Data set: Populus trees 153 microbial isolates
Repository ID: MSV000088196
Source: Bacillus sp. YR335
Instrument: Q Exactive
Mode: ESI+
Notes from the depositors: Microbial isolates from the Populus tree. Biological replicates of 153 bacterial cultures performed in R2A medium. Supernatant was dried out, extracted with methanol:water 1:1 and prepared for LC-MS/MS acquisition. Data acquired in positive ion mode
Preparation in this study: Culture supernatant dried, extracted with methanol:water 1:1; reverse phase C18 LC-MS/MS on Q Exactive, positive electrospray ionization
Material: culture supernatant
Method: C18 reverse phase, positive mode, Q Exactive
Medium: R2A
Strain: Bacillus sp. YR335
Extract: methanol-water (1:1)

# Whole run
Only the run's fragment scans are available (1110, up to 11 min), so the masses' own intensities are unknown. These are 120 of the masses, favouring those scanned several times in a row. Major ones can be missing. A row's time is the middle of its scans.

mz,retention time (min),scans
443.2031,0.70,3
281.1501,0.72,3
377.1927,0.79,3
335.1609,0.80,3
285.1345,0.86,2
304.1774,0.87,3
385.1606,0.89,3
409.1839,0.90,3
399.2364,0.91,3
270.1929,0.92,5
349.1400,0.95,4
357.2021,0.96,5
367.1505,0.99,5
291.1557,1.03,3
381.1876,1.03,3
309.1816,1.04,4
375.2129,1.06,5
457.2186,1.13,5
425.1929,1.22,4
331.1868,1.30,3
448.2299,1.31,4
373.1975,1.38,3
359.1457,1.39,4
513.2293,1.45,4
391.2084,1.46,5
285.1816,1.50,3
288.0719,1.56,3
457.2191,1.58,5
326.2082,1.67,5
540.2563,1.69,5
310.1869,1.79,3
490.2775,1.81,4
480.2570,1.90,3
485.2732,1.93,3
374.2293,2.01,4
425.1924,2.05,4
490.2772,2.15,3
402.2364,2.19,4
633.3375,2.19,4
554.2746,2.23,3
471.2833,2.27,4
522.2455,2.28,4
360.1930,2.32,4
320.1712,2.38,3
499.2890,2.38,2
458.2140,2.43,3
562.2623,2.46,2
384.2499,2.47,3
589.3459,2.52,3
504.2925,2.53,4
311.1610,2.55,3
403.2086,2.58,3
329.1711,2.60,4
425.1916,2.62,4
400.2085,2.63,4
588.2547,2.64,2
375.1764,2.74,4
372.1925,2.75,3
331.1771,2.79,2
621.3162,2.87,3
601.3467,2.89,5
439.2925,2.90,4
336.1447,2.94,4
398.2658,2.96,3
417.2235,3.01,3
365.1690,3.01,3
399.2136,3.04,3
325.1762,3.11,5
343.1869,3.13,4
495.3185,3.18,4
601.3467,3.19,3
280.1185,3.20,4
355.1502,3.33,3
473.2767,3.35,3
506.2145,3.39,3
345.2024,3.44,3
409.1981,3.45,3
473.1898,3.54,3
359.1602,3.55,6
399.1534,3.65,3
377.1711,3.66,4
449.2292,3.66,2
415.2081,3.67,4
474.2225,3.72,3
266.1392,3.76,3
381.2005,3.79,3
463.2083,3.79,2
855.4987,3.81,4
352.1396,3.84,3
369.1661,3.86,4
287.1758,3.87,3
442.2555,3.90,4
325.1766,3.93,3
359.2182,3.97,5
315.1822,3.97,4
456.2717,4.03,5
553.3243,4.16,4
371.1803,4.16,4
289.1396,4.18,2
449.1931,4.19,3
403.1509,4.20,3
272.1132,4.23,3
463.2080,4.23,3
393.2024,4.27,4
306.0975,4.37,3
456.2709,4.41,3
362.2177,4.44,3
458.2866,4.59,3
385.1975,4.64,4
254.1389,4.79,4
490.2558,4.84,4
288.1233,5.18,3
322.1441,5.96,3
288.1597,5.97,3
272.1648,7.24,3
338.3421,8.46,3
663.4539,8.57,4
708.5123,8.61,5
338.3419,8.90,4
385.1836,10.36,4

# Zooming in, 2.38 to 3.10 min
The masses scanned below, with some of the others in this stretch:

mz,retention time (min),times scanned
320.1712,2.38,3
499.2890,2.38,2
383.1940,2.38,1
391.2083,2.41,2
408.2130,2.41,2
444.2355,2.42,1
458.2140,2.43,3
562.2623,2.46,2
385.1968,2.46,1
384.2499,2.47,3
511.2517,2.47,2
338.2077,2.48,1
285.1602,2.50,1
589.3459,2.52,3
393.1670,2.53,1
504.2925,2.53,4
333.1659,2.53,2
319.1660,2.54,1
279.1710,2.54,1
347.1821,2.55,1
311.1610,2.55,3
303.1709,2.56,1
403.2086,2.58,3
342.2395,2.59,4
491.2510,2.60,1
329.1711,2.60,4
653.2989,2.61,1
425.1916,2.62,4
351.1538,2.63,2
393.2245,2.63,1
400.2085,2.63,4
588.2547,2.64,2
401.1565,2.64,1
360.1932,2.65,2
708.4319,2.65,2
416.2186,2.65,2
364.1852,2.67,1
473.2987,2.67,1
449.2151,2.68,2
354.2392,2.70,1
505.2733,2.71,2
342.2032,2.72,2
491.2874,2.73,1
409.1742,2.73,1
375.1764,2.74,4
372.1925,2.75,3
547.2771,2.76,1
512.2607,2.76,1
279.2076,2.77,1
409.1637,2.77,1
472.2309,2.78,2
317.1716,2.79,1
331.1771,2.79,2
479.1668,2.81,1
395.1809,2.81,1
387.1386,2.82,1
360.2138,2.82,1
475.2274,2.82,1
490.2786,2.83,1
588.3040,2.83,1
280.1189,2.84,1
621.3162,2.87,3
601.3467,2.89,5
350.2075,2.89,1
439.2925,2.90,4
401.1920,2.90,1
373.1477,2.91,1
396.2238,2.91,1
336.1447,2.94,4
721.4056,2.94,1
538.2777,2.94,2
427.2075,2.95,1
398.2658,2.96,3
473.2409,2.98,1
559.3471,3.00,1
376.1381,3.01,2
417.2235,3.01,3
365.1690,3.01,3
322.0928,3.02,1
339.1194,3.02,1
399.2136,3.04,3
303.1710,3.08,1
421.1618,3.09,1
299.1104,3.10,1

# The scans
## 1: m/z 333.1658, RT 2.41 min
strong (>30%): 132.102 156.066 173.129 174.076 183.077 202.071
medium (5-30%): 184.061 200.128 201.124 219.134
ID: Likely formula C14H24N2O7 ([M+H]+, ion C14H25N2O7+). Likely class: Carboxylic acids and derivatives.
Annotated peaks: 219.134 C9H19N2O4+ | 202.071 C8H12NO5+ | 201.124 C9H17N2O3+ | 200.128 C10H18NO3+ | 184.061 C8H10NO4+ | 183.077 C8H11N2O3+ | 174.076 C7H12NO4+ | 173.129 C8H17N2O2+ | 156.066 C7H10NO3+ | 132.102 C6H14NO2+

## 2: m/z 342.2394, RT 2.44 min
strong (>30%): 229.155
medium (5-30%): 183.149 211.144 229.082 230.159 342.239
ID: diprotin A, CCC(C)C(N)C(=O)N1CCCC1C(=O)NC(C(=O)O)C(C)CC or a close isomer (C17H31N3O4, [M+H]+). Likely class: Carboxylic acids and derivatives.
Candidates for C17H31N3O4 [M+H]+, with the chance of each: diprotin A, CCC(C)C(N)C(=O)N1CCCC1C(=O)NC(C(=O)O)C(C)CC (19%) | Leu-Pro-Ile, CCC(C)C(NC(=O)C1CCCN1C(=O)C(N)CC(C)C)C(=O)O (7%) | Ile-Pro-Leu, CCC(C)C(N)C(=O)N1CCCC1C(=O)NC(CC(C)C)C(=O)O (6%) | Leu-Pro-Leu, CC(C)CC(N)C(=O)N1CCCC1C(=O)NC(CC(C)C)C(=O)O (5%) | none of these (63%)
Annotated peaks: 342.239 precursor | 229.155 C11H21N2O3+ | 211.144 C11H19N2O2+ | 183.149 C10H19N2O+

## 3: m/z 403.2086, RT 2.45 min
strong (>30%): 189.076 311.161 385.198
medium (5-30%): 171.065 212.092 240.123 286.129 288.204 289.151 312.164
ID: Likely formula C18H30N2O8 ([M+H]+, ion C18H31N2O8+). Likely class: Carboxylic acids and derivatives.
Annotated peaks: 385.198 C18H29N2O7+ (H2O lost) | 311.161 C15H23N2O5+ (C3H8O3 lost) | 286.129 C13H20NO6+ | 240.123 C12H18NO4+ | 212.092 C10H14NO4+ | 189.076 C8H13O5+ | 171.065 C8H11O4+

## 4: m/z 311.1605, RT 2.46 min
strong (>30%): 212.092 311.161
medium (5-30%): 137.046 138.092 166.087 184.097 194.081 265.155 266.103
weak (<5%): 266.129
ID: Composition C15H23N2O5+; not identified further.
Annotated peaks: 311.161 precursor | 266.103 C13H16NO5+ (C2H7N lost) | 265.155 C14H21N2O3+ (CH2O2 lost) | 212.092 C10H14NO4+ (C5H9NO lost) | 194.081 C10H12NO3+ | 184.097 C9H14NO3+ | 166.087 C9H12NO2+ | 138.092 C8H12NO+

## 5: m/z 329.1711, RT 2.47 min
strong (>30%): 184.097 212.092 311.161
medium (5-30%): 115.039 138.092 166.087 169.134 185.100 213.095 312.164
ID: Likely formula C15H24N2O6 ([M+H]+, ion C15H25N2O6+).
Candidates for C15H24N2O6 [M+H]+, with the chance of each: CC(C)C(NC(=O)C1CCCN1C(=O)CCCC(=O)O)C(=O)O (in silico) (21%) | none of these (79%)
Annotated peaks: 311.161 C15H23N2O5+ (H2O lost) | 212.092 C10H14NO4+ | 184.097 C9H14NO3+ | 169.134 C9H17N2O+ | 166.087 C9H12NO2+ | 138.092 C8H12NO+ | 115.039 C5H7O3+

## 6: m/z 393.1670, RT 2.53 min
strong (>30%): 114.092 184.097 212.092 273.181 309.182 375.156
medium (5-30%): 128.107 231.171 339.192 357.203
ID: Likely formula C19H24N2O7 ([M+H]+, ion C19H25N2O7+). Likely class: Carboxylic acids and derivatives.
Annotated peaks: 375.156 C19H23N2O6+ (H2O lost) | 309.182 C16H25N2O4+ (C3O3 lost) | 212.092 C10H14NO4+ | 184.097 C9H14NO3+ | 128.107 C7H14NO+ | 114.092 C6H12NO+

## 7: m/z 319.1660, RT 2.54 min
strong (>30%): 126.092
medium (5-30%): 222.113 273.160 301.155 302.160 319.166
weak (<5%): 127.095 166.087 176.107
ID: Likely formula C17H22N2O4 ([M+H]+, ion C17H23N2O4+).
Annotated peaks: 319.166 precursor | 301.155 C17H21N2O3+ (H2O lost) | 273.160 C16H21N2O2+ (CH2O2 lost) | 222.113 C12H16NO3+ (C5H7NO lost) | 176.107 C11H14NO+ | 166.087 C9H12NO2+ | 126.092 C7H12NO+

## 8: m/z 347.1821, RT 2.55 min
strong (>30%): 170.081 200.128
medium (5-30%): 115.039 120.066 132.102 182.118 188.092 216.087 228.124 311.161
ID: Likely formula C15H26N2O7 ([M+H]+, ion C15H27N2O7+). Likely class: Carboxylic acids and derivatives.
Annotated peaks: 311.161 C15H23N2O5+ (2 H2O lost) | 228.124 C11H18NO4+ | 216.087 C9H14NO5+ | 200.128 C10H18NO3+ | 188.092 C8H14NO4+ | 182.118 C10H16NO2+ | 170.081 C8H12NO3+ | 132.102 C6H14NO2+ | 115.039 C5H7O3+

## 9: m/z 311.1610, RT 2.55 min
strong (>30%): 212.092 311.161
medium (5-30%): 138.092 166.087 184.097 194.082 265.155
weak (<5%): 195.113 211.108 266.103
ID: Comes out with scan 5, and together they fit one molecule, C15H24N2O6, as [M+H]+ there and [M+H-H2O]+ here. So this ion is probably C15H23N2O5+.
Annotated peaks: 311.161 precursor | 266.103 C13H16NO5+ (C2H7N lost) | 265.155 C14H21N2O3+ (CH2O2 lost) | 212.092 C10H14NO4+ (C5H9NO lost) | 211.108 C10H15N2O3+ | 195.113 C10H15N2O2+ | 194.082 C10H12NO3+ | 184.097 C9H14NO3+ | 166.087 C9H12NO2+ | 138.092 C8H12NO+

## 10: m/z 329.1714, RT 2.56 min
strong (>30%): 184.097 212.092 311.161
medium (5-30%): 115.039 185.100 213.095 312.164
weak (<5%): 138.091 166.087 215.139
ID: Likely formula C15H24N2O6 ([M+H]+, ion C15H25N2O6+). Likely class: Carboxylic acids and derivatives.
Candidates for C15H24N2O6 [M+H]+, with the chance of each: CC(C)C(NC(=O)C1CCCN1C(=O)CCCC(=O)O)C(=O)O (in silico) (21%) | none of these (79%)
Annotated peaks: 311.161 C15H23N2O5+ (H2O lost) | 215.139 C10H19N2O3+ | 212.092 C10H14NO4+ | 184.097 C9H14NO3+ | 166.087 C9H12NO2+ | 138.091 C8H12NO+ | 115.039 C5H7O3+

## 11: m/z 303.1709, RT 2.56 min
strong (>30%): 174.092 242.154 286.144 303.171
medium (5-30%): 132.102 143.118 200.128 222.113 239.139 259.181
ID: Composition C17H23N2O3+; not identified further.
Annotated peaks: 303.171 precursor | 286.144 C17H20NO3+ (NH3 lost) | 259.181 C16H23N2O+ (CO2 lost) | 242.154 C16H20NO+ (CH3NO2 lost) | 239.139 C12H19N2O3+ (C5H4 lost) | 222.113 C12H16NO3+ (C5H7N lost) | 200.128 C10H18NO3+ | 174.092 C11H12NO+ | 143.118 C7H15N2O+ | 132.102 C6H14NO2+

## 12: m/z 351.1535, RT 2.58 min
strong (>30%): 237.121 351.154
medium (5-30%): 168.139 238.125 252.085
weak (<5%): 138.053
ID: Comes out with scan 5, and together they fit one molecule, C15H24N2O6, as [M+H]+ there and [M+Na]+ here. The ion is then C15H24N2NaO6+.
Annotated peaks: 351.154 precursor | 252.085 C10H15NNaO5+ (C5H9NO lost) | 237.121 C10H18N2NaO3+ | 168.139 C10H18NO+ | 138.053 C5H9NNaO2+

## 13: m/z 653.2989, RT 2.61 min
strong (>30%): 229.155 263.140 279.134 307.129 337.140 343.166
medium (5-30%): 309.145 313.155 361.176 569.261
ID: Unassigned.

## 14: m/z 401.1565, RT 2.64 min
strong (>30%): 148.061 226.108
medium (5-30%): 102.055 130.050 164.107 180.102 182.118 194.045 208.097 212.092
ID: Likely formula C17H24N2O9 ([M+H]+, ion C17H25N2O9+).
Annotated peaks: 226.108 C11H16NO4+ | 212.092 C10H14NO4+ | 208.097 C11H14NO3+ | 194.045 C9H8NO4+ | 182.118 C10H16NO2+ | 180.102 C10H14NO2+ | 164.107 C10H14NO+ | 148.061 C5H10NO4+ | 130.050 C5H8NO3+ | 102.055 C4H8NO2+

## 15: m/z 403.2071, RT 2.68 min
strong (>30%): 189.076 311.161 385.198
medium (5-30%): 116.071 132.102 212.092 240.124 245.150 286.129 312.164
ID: Likely formula C18H30N2O8 ([M+H]+, ion C18H31N2O8+). Likely class: Carboxylic acids and derivatives.
Annotated peaks: 385.198 C18H29N2O7+ (H2O lost) | 311.161 C15H23N2O5+ (C3H8O3 lost) | 286.129 C13H20NO6+ | 245.150 C11H21N2O4+ | 240.124 C12H18NO4+ | 212.092 C10H14NO4+ | 189.076 C8H13O5+ | 132.102 C6H14NO2+ | 116.071 C5H10NO2+

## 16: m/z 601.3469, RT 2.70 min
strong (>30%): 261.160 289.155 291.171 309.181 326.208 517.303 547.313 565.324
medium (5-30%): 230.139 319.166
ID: Likely formula C28H48N4O10 ([M+H]+, ion C28H49N4O10+).
Annotated peaks: 565.324 C28H45N4O8+ (2 H2O lost) | 547.313 C28H43N4O7+ (3 H2O lost) | 326.208 C16H28N3O4+ | 319.166 C17H23N2O4+ | 309.181 C16H25N2O4+ | 291.171 C16H23N2O3+ | 289.155 C16H21N2O3+ | 261.160 C15H21N2O2+ | 230.139 C11H20NO4+

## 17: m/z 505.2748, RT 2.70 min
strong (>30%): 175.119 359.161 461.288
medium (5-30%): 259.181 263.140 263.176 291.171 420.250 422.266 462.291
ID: Tentative composition C24H37N6O6+. This scan alone may not settle the call.
Annotated peaks: 461.288 C23H37N6O4+ (CO2 lost) | 422.266 C22H36N3O5+ (C2HN3O lost) | 420.250 C22H34N3O5+ (C2H3N3O lost) | 359.161 C19H23N2O5+ | 291.171 C16H23N2O3+ | 263.176 C15H23N2O2+ | 263.140 C14H19N2O3+ | 259.181 C16H23N2O+ | 175.119 C6H15N4O2+

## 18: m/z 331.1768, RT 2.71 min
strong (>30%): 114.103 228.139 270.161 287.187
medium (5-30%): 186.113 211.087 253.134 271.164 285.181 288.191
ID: Precursor loses CO2 to 287.187. Fragments with one fitting formula: 114.103 C5H12N3+. Tentative formulas, best first: C17H23N4O3+, score 0.49.

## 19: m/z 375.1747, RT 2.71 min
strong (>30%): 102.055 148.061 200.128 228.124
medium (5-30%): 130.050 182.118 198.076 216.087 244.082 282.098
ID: Likely formula C16H26N2O8 ([M+H]+, ion C16H27N2O8+). Likely class: Carboxylic acids and derivatives.
Annotated peaks: 282.098 C13H16NO6+ | 244.082 C10H14NO6+ | 228.124 C11H18NO4+ | 216.087 C9H14NO5+ | 200.128 C10H18NO3+ | 198.076 C9H12NO4+ | 182.118 C10H16NO2+ | 148.061 C5H10NO4+ | 130.050 C5H8NO3+ | 102.055 C4H8NO2+

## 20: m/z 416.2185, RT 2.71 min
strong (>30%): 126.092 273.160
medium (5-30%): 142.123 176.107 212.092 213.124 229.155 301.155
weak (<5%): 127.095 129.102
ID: Tentative formulas, best first: C22H30N3O5+, score 0.68. If right, neutral C22H29N3O5, [M+H]+. Under C22H30N3O5+: fragment formulas: 301.155 C17H21N2O3+, 273.160 C16H21N2O2+, 229.155 C11H21N2O3+, 213.124 C10H17N2O3+, 212.092 C10H14NO4+, 176.107 C11H14NO+, 142.123 C8H16NO+, 129.102 C6H13N2O+, 126.092 C7H12NO+.

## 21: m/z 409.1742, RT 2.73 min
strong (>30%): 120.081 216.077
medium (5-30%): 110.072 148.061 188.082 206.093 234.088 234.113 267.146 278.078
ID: Ion C16H22FN8O4+; neutral C16H21FN8O4, RDBE 10; structure open.
Annotated peaks: 278.078 C13H8N7O+ | 148.061 C5H10NO4+

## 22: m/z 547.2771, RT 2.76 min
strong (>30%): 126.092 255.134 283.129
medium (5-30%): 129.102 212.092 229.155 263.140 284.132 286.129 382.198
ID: Fragments with one fitting formula: 129.102 C6H13N2O+, 126.092 C7H12NO+. Tentative formulas, best first: C27H39N4O8+, score 0.10.

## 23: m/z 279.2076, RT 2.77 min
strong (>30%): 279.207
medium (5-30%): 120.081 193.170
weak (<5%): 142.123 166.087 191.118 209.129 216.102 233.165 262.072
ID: Composition C16H27N2O2+; not identified further. Possibly formed in the source.
Annotated peaks: 279.207 precursor | 233.165 C14H21N2O+ (C2H6O lost) | 209.129 C11H17N2O2+ (C5H10 lost) | 193.170 C12H21N2+ (C4H6O2 lost) | 191.118 C11H15N2O+ (C5H12O lost) | 166.087 C9H12NO2+ | 142.123 C8H16NO+

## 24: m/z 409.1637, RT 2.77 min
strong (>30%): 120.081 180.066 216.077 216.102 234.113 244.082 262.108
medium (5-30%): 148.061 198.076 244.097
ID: Fragments with one fitting formula: 148.061 C5H10NO4+.

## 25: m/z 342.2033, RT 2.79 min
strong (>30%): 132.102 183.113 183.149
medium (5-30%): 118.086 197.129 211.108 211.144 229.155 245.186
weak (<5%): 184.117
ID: Likely formula C16H27N3O5 ([M+H]+, ion C16H28N3O5+).
Annotated peaks: 245.186 C12H25N2O3+ (C4H3NO2 lost) | 229.155 C11H21N2O3+ | 211.144 C11H19N2O2+ | 211.108 C10H15N2O3+ | 197.129 C10H17N2O2+ | 183.149 C10H19N2O+ | 183.113 C9H15N2O2+ | 132.102 C6H14NO2+ | 118.086 C5H12NO2+

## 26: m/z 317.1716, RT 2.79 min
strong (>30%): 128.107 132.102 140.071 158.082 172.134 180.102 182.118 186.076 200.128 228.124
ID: Likely formula C14H24N2O6 ([M+H]+, ion C14H25N2O6+).
Annotated peaks: 228.124 C11H18NO4+ (C3H7NO2 lost) | 200.128 C10H18NO3+ | 186.076 C8H12NO4+ | 182.118 C10H16NO2+ | 180.102 C10H14NO2+ | 172.134 C9H18NO2+ | 158.082 C7H12NO3+ | 140.071 C7H10NO2+ | 132.102 C6H14NO2+ | 128.107 C7H14NO+

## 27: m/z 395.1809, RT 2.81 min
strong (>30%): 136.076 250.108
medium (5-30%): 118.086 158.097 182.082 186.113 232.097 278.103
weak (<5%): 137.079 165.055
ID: Likely formula C19H26N2O7 ([M+H]+, ion C19H27N2O7+). Likely class: Carboxylic acids and derivatives.
Annotated peaks: 278.103 C14H16NO5+ | 250.108 C13H16NO4+ | 232.097 C13H14NO3+ | 186.113 C9H16NO3+ | 182.082 C9H12NO3+ | 165.055 C9H9O3+ | 158.097 C11H12N+ | 136.076 C8H10NO+ | 118.086 C5H12NO2+

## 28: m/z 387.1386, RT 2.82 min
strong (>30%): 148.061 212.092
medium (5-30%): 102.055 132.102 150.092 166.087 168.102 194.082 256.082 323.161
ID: Likely formula C16H22N2O9 ([M+H]+, ion C16H23N2O9+). Likely class: Carboxylic acids and derivatives.
Annotated peaks: 256.082 C11H14NO6+ | 212.092 C10H14NO4+ | 194.082 C10H12NO3+ | 168.102 C9H14NO2+ | 166.087 C9H12NO2+ | 150.092 C9H12NO+ | 148.061 C5H10NO4+ | 132.102 C6H14NO2+ | 102.055 C4H8NO2+

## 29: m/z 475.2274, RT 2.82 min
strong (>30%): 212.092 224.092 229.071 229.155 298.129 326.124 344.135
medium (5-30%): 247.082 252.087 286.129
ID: Likely formula C21H34N2O10 ([M+H]+, ion C21H35N2O10+).
Annotated peaks: 344.135 C15H22NO8+ | 326.124 C15H20NO7+ | 298.129 C14H20NO6+ | 286.129 C13H20NO6+ | 252.087 C12H14NO5+ | 247.082 C10H15O7+ | 229.155 C11H21N2O3+ | 229.071 C10H13O6+ | 224.092 C11H14NO4+ | 212.092 C10H14NO4+

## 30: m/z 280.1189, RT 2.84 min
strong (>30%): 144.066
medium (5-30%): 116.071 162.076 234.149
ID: Tentatively 2-[(2-phenylacetyl)amino]hexanedioic acid, O=C(O)CCCC(NC(=O)Cc1ccccc1)C(=O)O (C14H17NO5, [M+H]+). Likely class: Carboxylic acids and derivatives.
Candidates for C14H17NO5 [M+H]+, with the chance of each: 2-[(2-phenylacetyl)amino]hexanedioic acid, O=C(O)CCCC(NC(=O)Cc1ccccc1)C(=O)O (65%) | none of these (35%)
Annotated peaks: 162.076 C6H12NO4+ | 144.066 C6H10NO3+ | 116.071 C5H10NO2+

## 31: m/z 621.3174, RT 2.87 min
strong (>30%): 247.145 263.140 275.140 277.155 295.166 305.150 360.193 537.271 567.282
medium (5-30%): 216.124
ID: Tentative formulas, best first: C35H45N2O8+, score 0.12.

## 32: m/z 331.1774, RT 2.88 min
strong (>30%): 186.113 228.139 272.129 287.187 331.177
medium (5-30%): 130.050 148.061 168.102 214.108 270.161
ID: Precursor loses CO2 to 287.187. Fragments with one fitting formula: 168.102 C9H14NO2+, 130.050 C5H8NO3+.

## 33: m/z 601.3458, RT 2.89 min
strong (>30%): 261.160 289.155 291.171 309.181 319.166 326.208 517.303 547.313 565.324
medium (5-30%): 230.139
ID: Likely formula C28H48N4O10 ([M+H]+, ion C28H49N4O10+).
Annotated peaks: 565.324 C28H45N4O8+ (2 H2O lost) | 547.313 C28H43N4O7+ (3 H2O lost) | 326.208 C16H28N3O4+ | 319.166 C17H23N2O4+ | 309.181 C16H25N2O4+ | 291.171 C16H23N2O3+ | 289.155 C16H21N2O3+ | 261.160 C15H21N2O2+ | 230.139 C11H20NO4+

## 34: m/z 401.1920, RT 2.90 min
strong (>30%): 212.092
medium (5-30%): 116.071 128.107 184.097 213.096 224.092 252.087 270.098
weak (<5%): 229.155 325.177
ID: Composition C18H29N2O8+; not identified further.
Annotated peaks: 325.177 C16H25N2O5+ (C2H4O3 lost) | 270.098 C12H16NO6+ | 252.087 C12H14NO5+ | 229.155 C11H21N2O3+ | 224.092 C11H14NO4+ | 212.092 C10H14NO4+ | 184.097 C9H14NO3+ | 128.107 C7H14NO+ | 116.071 C5H10NO2+

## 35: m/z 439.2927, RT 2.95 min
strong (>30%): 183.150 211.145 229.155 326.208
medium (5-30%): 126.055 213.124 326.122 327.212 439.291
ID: Likely formula C22H38N4O5 ([M+H]+, ion C22H39N4O5+). Likely class: Polypeptides.
Candidates for C22H38N4O5 [M+H]+, with the chance of each: CC(C)CC(N)C(=O)N1CCCC1C(=O)N1CCCC1C(=O)NC(CC(C)C)C(=O)O (9%) | CCC(C)C(N)C(=O)N1CCCC1C(=O)N1CCCC1C(=O)NC(CC(C)C)C(=O)O (in silico) (7%) | CCC(C)C(NC(=O)C1CCCN1C(=O)C1CCCN1C(=O)C(N)CC(C)C)C(=O)O (in silico) (4%) | CCC(C)C(N)C(=O)N1CCCC1C(=O)N1CCCC1C(=O)NC(C(=O)O)C(C)CC (in silico) (4%) | none of these (76%)
Annotated peaks: 439.291 precursor | 326.208 C16H28N3O4+ | 229.155 C11H21N2O3+ | 213.124 C10H17N2O3+ | 211.145 C11H19N2O2+ | 183.150 C10H19N2O+ | 126.055 C6H8NO2+

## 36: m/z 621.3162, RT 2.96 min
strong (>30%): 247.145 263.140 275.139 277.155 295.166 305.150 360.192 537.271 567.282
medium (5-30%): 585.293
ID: No confident match or formula.

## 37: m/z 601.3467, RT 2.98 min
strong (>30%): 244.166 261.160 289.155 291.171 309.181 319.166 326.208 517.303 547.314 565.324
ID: Likely formula C28H48N4O10 ([M+H]+, ion C28H49N4O10+).
Annotated peaks: 565.324 C28H45N4O8+ (2 H2O lost) | 547.314 C28H43N4O7+ (3 H2O lost) | 326.208 C16H28N3O4+ | 319.166 C17H23N2O4+ | 309.181 C16H25N2O4+ | 291.171 C16H23N2O3+ | 289.155 C16H21N2O3+ | 261.160 C15H21N2O2+ | 244.166 C11H22N3O3+

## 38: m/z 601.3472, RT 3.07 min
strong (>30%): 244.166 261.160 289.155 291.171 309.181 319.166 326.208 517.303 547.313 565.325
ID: Likely formula C28H48N4O10 ([M+H]+, ion C28H49N4O10+).
Annotated peaks: 565.325 C28H45N4O8+ (2 H2O lost) | 547.313 C28H43N4O7+ (3 H2O lost) | 326.208 C16H28N3O4+ | 319.166 C17H23N2O4+ | 309.181 C16H25N2O4+ | 291.171 C16H23N2O3+ | 289.155 C16H21N2O3+ | 261.160 C15H21N2O2+ | 244.166 C11H22N3O3+

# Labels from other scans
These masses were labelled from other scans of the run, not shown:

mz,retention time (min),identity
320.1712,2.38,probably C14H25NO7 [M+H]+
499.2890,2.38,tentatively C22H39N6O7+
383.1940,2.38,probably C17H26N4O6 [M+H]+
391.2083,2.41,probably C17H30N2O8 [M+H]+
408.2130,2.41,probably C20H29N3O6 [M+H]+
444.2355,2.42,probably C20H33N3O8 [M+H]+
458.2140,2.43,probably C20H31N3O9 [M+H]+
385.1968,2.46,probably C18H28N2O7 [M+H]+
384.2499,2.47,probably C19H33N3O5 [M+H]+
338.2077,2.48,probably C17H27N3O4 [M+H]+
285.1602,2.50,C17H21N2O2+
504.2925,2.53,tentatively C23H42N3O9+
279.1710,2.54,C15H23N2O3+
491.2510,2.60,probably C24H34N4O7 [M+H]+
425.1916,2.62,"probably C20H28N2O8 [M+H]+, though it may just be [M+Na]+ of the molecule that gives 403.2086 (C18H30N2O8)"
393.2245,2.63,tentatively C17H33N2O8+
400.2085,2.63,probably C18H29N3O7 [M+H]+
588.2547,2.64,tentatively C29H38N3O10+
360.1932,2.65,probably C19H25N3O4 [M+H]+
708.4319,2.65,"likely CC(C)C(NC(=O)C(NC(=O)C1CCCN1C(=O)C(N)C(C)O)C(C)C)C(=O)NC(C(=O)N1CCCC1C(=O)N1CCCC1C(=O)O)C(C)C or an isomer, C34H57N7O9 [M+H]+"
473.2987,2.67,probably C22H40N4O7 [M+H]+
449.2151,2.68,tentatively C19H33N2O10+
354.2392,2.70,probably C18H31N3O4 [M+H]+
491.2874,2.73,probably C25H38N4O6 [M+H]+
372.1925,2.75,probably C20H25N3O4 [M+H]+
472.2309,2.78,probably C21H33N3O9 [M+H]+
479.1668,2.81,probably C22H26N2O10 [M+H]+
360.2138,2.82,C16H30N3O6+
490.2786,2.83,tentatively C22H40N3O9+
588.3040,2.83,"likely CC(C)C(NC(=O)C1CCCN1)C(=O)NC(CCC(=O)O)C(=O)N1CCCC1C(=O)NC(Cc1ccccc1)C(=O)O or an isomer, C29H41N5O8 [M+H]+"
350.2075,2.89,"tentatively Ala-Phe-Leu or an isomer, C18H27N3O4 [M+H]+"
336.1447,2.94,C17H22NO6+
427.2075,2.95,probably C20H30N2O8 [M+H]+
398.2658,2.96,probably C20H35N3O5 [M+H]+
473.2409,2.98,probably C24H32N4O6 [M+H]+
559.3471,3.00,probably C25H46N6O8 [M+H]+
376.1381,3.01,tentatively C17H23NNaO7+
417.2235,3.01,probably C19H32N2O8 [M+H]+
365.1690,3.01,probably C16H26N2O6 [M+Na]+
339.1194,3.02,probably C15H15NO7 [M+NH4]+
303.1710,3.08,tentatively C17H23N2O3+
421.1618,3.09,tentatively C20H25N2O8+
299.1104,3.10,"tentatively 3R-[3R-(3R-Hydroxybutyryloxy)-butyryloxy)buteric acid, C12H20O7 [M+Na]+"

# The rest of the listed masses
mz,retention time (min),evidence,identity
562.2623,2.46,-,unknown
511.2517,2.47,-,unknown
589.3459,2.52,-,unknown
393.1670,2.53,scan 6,probably C19H24N2O7 [M+H]+
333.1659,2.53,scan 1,probably C14H24N2O7 [M+H]+
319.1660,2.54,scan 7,probably C17H22N2O4 [M+H]+
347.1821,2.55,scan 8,probably C15H26N2O7 [M+H]+
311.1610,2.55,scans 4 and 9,C15H23N2O5+
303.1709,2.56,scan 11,C17H23N2O3+
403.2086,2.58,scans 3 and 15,probably C18H30N2O8 [M+H]+
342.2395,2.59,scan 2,"diprotin A or an isomer, C17H31N3O4 [M+H]+"
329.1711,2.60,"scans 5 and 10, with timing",probably [M+H]+ of the molecule that gives 351.1538 (C15H24N2O6)
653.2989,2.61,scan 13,unknown
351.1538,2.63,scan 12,probably C15H24N2O6 [M+Na]+
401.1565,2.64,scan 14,probably C17H24N2O9 [M+H]+
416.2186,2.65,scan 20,unknown
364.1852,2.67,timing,probably [M+Na]+ of the molecule that gives 342.2032 (C16H27N3O5)
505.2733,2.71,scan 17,tentatively C24H37N6O6+
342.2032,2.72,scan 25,probably C16H27N3O5 [M+H]+
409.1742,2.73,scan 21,C16H22FN8O4+
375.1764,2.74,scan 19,probably C16H26N2O8 [M+H]+
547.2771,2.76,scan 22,unknown
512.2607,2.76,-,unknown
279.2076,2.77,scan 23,probably C16H27N2O2+
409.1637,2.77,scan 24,unknown
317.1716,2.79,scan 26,probably C14H24N2O6 [M+H]+
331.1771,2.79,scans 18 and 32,unknown
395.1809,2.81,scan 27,probably C19H26N2O7 [M+H]+
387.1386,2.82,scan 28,probably C16H22N2O9 [M+H]+
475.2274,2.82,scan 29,probably C21H34N2O10 [M+H]+
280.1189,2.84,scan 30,"tentatively 2-[(2-phenylacetyl)amino]hexanedioic acid, C14H17NO5 [M+H]+"
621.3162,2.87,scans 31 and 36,unknown
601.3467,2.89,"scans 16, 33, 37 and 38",probably C28H48N4O10 [M+H]+
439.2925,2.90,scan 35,probably C22H38N4O5 [M+H]+
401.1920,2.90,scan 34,C18H29N2O8+
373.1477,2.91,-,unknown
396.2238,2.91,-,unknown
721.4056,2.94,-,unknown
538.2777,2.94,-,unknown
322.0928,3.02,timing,probably [M+H]+ of the molecule that gives 339.1194 (C15H15NO7)
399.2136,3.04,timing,probably [M+H-H2O]+ of the molecule that gives 417.2235 (C19H32N2O8)

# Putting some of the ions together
- At 2.63 min, 2 masses probably come from one molecule, C15H24N2O6: 351.1538 [M+Na]+ and 329.1711 [M+H]+.
- At 2.72 min, 2 masses probably come from one molecule, C16H27N3O5: 342.2032 [M+H]+ and 364.1852 [M+Na]+.
- At 3.01 min, 2 masses probably come from one molecule, C19H32N2O8: 417.2235 [M+H]+ and 399.2136 [M+H-H2O]+.
- At 3.02 min, 2 masses probably come from one molecule, C15H15NO7: 339.1194 [M+NH4]+ and 322.0928 [M+H]+.